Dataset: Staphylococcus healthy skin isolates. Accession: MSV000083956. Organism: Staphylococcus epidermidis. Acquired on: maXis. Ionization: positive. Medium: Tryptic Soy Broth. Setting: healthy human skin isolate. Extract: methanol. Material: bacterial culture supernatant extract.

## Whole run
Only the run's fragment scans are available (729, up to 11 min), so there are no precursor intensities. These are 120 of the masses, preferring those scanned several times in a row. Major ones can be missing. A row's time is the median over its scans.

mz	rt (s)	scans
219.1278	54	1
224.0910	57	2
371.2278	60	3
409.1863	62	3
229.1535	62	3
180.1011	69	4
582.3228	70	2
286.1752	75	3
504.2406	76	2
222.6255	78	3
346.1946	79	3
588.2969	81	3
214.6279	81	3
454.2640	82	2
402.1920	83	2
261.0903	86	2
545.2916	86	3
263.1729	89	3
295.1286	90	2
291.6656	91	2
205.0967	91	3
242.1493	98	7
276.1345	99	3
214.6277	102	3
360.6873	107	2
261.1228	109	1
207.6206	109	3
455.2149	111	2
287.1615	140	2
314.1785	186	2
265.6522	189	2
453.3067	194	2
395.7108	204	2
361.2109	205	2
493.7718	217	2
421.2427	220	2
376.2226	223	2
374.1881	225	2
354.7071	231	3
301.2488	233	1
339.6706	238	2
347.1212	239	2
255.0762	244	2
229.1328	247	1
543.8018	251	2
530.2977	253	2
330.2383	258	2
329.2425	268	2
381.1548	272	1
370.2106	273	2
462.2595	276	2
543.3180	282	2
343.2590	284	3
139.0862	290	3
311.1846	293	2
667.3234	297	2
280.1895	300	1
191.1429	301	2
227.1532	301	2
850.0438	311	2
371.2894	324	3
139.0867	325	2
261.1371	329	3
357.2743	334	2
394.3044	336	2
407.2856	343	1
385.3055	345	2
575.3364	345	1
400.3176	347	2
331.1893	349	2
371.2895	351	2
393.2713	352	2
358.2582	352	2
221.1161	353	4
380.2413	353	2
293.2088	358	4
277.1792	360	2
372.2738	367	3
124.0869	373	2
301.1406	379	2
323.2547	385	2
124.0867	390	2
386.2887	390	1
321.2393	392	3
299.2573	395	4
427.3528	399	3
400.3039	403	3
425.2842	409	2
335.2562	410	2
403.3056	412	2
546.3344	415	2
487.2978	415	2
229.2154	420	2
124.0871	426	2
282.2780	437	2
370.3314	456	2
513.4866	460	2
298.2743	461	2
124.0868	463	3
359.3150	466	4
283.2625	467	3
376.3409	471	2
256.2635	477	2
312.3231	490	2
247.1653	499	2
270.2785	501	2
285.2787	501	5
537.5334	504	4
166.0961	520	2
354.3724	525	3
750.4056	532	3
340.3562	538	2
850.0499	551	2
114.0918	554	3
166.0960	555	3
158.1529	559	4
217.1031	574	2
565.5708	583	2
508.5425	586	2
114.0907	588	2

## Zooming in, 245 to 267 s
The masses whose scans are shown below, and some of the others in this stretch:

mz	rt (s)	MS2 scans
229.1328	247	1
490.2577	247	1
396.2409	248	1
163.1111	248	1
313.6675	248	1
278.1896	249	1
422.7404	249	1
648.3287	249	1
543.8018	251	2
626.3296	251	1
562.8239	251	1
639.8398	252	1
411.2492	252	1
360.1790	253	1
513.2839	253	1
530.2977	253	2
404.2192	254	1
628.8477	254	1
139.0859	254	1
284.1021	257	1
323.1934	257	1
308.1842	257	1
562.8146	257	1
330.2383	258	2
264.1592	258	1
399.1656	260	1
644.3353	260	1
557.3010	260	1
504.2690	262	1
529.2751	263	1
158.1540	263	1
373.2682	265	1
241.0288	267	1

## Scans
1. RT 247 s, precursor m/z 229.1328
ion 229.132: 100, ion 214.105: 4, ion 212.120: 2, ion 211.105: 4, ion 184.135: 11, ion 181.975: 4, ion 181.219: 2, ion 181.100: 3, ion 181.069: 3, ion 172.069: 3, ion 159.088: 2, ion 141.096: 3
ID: Tentative composition C14H17N2O+. A better scan would help confirm this.

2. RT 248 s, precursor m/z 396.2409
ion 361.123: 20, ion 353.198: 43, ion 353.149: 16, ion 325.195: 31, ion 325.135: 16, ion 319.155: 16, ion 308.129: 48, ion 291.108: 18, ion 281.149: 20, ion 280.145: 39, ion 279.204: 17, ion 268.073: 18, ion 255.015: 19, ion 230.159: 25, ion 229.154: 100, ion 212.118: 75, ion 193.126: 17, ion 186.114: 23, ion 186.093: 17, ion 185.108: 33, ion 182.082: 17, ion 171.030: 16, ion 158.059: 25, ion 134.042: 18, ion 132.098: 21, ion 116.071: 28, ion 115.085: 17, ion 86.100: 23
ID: Low-mass fragments fit 116.071 C5H10NO2+, 115.085 C5H11N2O+.

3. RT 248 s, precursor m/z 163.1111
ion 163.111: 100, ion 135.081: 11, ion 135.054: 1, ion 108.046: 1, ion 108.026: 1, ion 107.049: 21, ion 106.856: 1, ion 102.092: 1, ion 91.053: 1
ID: Composition C11H15O+; not identified further.
Peak assignments: 107.049 = C7H7O+ (loss of C4H8) | 135.081 = C9H11O+ (loss of C2H4) | 163.111 = C11H15O+ precursor
Ranked candidates for C11H16O2 [M+H-H2O]+: 1-(4-ethoxyphenyl)propan-1-ol, CCOc1ccc(C(O)CC)cc1 (0.18) | something else (0.82)

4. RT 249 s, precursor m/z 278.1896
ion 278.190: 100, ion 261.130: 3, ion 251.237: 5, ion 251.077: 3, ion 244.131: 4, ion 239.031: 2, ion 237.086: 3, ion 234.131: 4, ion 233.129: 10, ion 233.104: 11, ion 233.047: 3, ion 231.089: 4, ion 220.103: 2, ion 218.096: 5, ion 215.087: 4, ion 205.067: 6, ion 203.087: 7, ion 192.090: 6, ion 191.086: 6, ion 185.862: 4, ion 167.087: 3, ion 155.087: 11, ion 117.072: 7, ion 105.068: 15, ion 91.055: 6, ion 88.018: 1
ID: Composition C20H24N+; not identified further.

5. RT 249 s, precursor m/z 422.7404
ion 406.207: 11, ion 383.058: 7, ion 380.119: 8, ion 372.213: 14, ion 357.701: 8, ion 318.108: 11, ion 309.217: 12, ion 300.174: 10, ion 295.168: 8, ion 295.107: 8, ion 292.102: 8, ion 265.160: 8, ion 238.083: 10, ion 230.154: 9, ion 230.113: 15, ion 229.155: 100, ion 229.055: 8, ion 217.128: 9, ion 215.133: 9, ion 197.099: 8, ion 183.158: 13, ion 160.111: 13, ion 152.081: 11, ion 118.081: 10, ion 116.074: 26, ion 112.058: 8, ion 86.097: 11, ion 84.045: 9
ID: Low-mass fragments fit 86.097 C5H12N+, 84.045 C4H6NO+.

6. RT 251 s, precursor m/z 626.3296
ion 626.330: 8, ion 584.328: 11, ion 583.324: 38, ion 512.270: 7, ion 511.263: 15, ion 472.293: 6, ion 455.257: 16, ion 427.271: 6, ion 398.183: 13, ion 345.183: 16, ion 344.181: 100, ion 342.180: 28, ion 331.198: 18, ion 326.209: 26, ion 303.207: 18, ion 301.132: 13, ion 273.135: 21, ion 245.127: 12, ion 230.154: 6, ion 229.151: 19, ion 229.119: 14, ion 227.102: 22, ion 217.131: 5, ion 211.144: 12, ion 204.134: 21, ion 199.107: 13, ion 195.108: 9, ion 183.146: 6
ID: Likely formula C31H43N7O7 ([M+H]+, ion C31H44N7O7+). A better scan would help confirm this.
Peak assignments: 195.108 = C5H15N4O4+ | 199.107 = C9H15N2O3+ | 204.134 = C8H18N3O3+ | 211.144 = C11H19N2O2+ | 398.183 = C20H24N5O4+ | 583.324 = C30H43N6O6+ (loss of HNCO) | 626.330 = C31H44N7O7+ precursor

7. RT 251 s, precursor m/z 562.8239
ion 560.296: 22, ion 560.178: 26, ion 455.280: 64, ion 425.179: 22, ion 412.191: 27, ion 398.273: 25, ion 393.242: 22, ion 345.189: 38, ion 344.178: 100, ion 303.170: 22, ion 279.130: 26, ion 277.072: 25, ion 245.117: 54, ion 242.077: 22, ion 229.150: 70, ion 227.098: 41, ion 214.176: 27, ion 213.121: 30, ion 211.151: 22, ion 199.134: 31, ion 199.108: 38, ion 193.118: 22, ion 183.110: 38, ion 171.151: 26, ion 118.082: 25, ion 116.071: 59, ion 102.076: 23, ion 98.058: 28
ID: Low-mass fragments fit 171.151 C9H19N2O+, 116.071 C5H10NO2+.

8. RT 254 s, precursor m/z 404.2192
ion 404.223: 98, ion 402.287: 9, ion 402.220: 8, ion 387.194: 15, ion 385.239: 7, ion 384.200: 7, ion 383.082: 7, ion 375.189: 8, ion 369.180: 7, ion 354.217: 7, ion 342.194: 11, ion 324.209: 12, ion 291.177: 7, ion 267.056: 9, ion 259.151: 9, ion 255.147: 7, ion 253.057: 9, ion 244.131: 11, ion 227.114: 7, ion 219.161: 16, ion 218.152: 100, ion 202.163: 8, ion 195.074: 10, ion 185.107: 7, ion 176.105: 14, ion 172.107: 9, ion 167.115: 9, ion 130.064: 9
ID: Losses from the precursor: NH3 to 387.194. Candidate ion formulas, none certain: C18H34N3O5S+ 0.47; C21H30N3O5+ 0.19.

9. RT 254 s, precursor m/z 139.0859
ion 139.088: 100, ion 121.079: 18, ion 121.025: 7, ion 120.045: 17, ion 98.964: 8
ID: Tentative composition C7H11N2O+.

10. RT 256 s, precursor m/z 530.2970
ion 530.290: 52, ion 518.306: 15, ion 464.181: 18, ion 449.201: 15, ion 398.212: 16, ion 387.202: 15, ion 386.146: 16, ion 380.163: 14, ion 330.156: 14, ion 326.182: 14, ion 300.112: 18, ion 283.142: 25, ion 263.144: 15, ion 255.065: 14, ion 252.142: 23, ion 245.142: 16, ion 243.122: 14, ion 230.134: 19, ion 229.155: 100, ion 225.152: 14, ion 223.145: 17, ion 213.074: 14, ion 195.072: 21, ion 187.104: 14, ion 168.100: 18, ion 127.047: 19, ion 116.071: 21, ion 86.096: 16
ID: Low-mass fragments fit 116.071 C5H10NO2+, 86.096 C5H12N+. Possible markers: 86.096 (leucine or isoleucine immonium).

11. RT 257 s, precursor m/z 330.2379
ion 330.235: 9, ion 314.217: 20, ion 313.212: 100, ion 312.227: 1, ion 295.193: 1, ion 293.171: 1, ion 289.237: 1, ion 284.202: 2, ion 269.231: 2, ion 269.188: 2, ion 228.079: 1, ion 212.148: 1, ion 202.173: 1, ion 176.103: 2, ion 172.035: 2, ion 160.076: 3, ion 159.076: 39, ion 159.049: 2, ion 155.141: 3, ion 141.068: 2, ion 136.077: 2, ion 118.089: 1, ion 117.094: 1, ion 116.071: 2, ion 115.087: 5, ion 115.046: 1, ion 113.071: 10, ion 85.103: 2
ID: Tentatively 5-(carbamoylamino)-2-(decanoylamino)pentanoic acid, CCCCCCCCCC(=O)NC(CCCNC(N)=O)C(=O)O or a related isomer (C16H31N3O4, [M+H]+). This structure is predicted, not taken from a compound database. Likely class: Carboxylic acids and derivatives.
Peak assignments: 113.071 = C5H9N2O+ | 115.087 = C5H11N2O+ | 159.076 = C6H11N2O3+ | 313.212 = C16H29N2O4+ (loss of NH3) | 330.235 = C16H32N3O4+ precursor

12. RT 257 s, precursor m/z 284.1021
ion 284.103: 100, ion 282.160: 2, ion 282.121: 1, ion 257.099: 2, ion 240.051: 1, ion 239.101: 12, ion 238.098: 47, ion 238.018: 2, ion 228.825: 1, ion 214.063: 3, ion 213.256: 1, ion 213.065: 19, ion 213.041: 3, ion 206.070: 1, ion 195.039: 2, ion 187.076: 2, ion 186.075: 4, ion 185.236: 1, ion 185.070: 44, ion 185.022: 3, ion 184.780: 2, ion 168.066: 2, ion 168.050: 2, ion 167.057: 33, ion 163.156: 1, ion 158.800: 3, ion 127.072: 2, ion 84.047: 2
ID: Likely formula C15H13N3O3 ([M+H]+, ion C15H14N3O3+).
Peak assignments: 168.066 = C8H10NO3+ | 185.070 = C11H9N2O+ (loss of C4H5NO2) | 213.065 = C12H9N2O2+ (loss of C3H5NO) | 238.098 = C14H12N3O+ (loss of CH2O2) | 284.103 = C15H14N3O3+ precursor
Ranked candidates for C15H13N3O3 [M+H]+: 2-(9H-pyrido[3,4-b]indole-3-carbonylamino)propanoic acid, CC(NC(=O)c1cc2c(cn1)[nH]c1ccccc12)C(=O)O (0.29) | CC(NC(=O)c1nccc2c1[nH]c1ccccc12)C(=O)O (in silico) (0.15) | something else (0.56)

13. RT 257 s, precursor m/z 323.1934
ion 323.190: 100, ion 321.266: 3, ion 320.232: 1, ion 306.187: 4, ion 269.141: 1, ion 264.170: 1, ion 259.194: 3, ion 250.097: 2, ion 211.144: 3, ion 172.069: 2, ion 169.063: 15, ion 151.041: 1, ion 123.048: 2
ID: Likely formula C15H28N2O4 ([M+Na]+, ion C15H28N2NaO4+). Another ion of the same compound would help confirm this.

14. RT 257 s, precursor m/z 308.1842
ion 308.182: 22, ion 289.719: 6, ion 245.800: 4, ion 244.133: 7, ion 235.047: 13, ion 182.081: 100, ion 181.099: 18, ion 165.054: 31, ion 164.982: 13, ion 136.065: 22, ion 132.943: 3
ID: [M+H]+ of C17H25NO4; best candidate, uncertain: Tyr-C8:0, CCCCCCCC(=O)NC(Cc1ccc(O)cc1)C(=O)O. A better scan would help confirm this.
Peak assignments: 165.054 = C9H9O3+ | 181.099 = C14H13+ | 182.081 = C9H12NO3+ | 244.133 = C15H18NO2+ | 308.182 = C17H26NO4+ precursor
Ranked candidates for C17H25NO4 [M+H]+: Tyr-C8:0, CCCCCCCC(=O)NC(Cc1ccc(O)cc1)C(=O)O (0.52) | something else (0.48)

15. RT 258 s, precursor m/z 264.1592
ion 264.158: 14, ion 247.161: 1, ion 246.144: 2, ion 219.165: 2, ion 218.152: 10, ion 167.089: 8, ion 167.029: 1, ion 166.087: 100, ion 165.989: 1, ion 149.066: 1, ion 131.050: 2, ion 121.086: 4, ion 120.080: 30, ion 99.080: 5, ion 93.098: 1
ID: Level 2: Phe-C6:0 | C15H21NO3 | [M+H]+ | CCCCCC(=O)NC(Cc1ccccc1)C(=O)O.
Peak assignments: 99.080 = C6H11O+ from *C(=O)CCCCC | 120.080 = C8H10N+ phenylalanine immonium | 131.050 = C9H7O+ | 166.087 = C9H12NO2+ from *NC(Cc1ccccc1)C(=O)O | 218.152 = C14H20NO+ (loss of CH2O2) | 264.158 = C15H22NO3+ precursor

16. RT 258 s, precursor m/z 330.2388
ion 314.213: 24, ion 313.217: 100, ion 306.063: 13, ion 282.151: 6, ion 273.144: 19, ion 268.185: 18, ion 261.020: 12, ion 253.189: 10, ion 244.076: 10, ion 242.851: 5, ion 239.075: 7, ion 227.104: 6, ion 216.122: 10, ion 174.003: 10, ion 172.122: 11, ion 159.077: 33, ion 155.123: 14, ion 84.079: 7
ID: Tentative composition C16H32N3O4+. A better scan would help confirm this. Much of the strong signal is not assigned to this ion.

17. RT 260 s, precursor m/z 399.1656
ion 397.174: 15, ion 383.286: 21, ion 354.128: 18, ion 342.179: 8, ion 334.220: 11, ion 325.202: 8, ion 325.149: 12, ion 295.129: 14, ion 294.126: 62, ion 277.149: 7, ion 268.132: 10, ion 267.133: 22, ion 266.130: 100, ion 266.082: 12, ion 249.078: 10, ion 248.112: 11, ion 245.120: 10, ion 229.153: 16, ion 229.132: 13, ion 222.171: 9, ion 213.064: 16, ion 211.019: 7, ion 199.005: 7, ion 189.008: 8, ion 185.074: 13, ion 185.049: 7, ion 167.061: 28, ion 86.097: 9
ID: Likely formula C20H22N4O5 ([M+H]+, ion C20H23N4O5+). A better scan would help confirm this.
Peak assignments: 86.097 = C5H12N+ | 167.061 = C11H7N2+ | 213.064 = C12H9N2O2+ | 266.082 = C16H12NO3+ | 266.130 = C16H16N3O+ | 294.126 = C17H16N3O2+
Ranked candidates for C20H22N4O5 [M+H]+: CC(C)C(NC(=O)c1cc2c(cn1)[nH]c1ccccc12)C(=O)NC(CO)C(=O)O (in silico) (0.18) | something else (0.82)

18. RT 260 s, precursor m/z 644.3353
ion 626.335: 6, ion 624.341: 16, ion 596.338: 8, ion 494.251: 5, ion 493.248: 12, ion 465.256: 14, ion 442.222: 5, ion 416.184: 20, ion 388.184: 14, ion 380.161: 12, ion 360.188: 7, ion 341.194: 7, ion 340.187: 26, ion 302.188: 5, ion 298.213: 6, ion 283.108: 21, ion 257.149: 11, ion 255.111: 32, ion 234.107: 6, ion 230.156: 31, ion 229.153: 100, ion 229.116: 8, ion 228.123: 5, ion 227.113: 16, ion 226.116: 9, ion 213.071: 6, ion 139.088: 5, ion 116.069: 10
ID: Low-mass fragments fit 139.088 C7H11N2O+, 116.069 C5H10NO2+.

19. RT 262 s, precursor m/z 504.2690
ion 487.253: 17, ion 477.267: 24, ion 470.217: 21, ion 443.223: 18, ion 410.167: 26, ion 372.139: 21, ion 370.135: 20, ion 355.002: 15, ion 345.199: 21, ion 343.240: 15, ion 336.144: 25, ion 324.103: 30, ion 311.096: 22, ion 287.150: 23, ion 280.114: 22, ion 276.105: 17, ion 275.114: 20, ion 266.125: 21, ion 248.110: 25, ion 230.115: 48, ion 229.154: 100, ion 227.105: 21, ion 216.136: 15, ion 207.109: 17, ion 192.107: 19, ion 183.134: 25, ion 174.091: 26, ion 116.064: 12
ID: Tentative composition C26H38N3O7+. A better scan would help confirm this.
Peak assignments: 174.091 = C11H12NO+ | 229.154 = C11H21N2O3+ | 248.110 = C10H18NO6+ | 266.125 = C10H20NO7+ | 275.114 = C12H19O7+ | 276.105 = C11H18NO7+ | 287.150 = C14H23O6+ | 336.144 = C17H22NO6+ | 343.240 = C21H31N2O2+ | 372.139 = C20H22NO6+
Ranked candidates for C26H37N3O7 [M+H]+: CCC(C)C(NC(=O)C1CCCN1C(=O)C(NC(=O)c1ccccc1OC(C)=O)C(C)CC)C(=O)O (0.10) | something else (0.90)

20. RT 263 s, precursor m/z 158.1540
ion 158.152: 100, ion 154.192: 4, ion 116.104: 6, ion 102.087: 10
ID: Tentative composition C9H20NO+.

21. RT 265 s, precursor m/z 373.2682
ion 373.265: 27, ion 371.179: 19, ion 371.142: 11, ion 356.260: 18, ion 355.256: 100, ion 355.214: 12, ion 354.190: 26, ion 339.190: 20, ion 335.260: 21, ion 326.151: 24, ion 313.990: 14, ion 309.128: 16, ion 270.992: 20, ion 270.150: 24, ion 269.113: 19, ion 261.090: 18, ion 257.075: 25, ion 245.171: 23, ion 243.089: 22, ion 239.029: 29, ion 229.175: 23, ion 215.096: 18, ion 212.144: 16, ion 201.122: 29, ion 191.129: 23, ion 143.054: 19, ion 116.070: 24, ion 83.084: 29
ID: Tentative composition C19H37N2O5+. Much of the strong signal is not assigned to this ion.

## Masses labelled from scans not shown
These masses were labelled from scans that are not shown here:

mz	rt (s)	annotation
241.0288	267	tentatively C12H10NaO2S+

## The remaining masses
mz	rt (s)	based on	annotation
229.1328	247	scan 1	tentatively C14H17N2O+
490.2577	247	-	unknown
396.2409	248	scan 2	unknown
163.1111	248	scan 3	C11H15O+
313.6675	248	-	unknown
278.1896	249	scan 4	probably C20H24N+
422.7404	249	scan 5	unknown
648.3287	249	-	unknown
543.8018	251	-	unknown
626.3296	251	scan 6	probably C31H43N7O7 [M+H]+
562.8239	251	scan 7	unknown
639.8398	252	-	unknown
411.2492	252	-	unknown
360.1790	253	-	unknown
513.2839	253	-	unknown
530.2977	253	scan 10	unknown
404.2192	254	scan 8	unknown
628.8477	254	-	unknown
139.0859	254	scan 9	tentatively C7H11N2O+
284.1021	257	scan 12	probably C15H13N3O3 [M+H]+
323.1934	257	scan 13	probably C15H28N2O4 [M+Na]+
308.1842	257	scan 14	tentatively Tyr-C8:0, C17H25NO4 [M+H]+
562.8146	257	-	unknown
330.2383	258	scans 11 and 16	tentatively 5-(carbamoylamino)-2-(decanoylamino)pentanoic acid or an isomer, C16H31N3O4 [M+H]+
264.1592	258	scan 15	putatively Phe-C6:0, C15H21NO3 [M+H]+
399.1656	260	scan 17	probably C20H22N4O5 [M+H]+
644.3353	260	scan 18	unknown
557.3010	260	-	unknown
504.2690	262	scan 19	tentatively C26H38N3O7+
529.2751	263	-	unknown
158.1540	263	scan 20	tentatively C9H20NO+
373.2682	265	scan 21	tentatively C19H37N2O5+ (the spectrum may be mixed)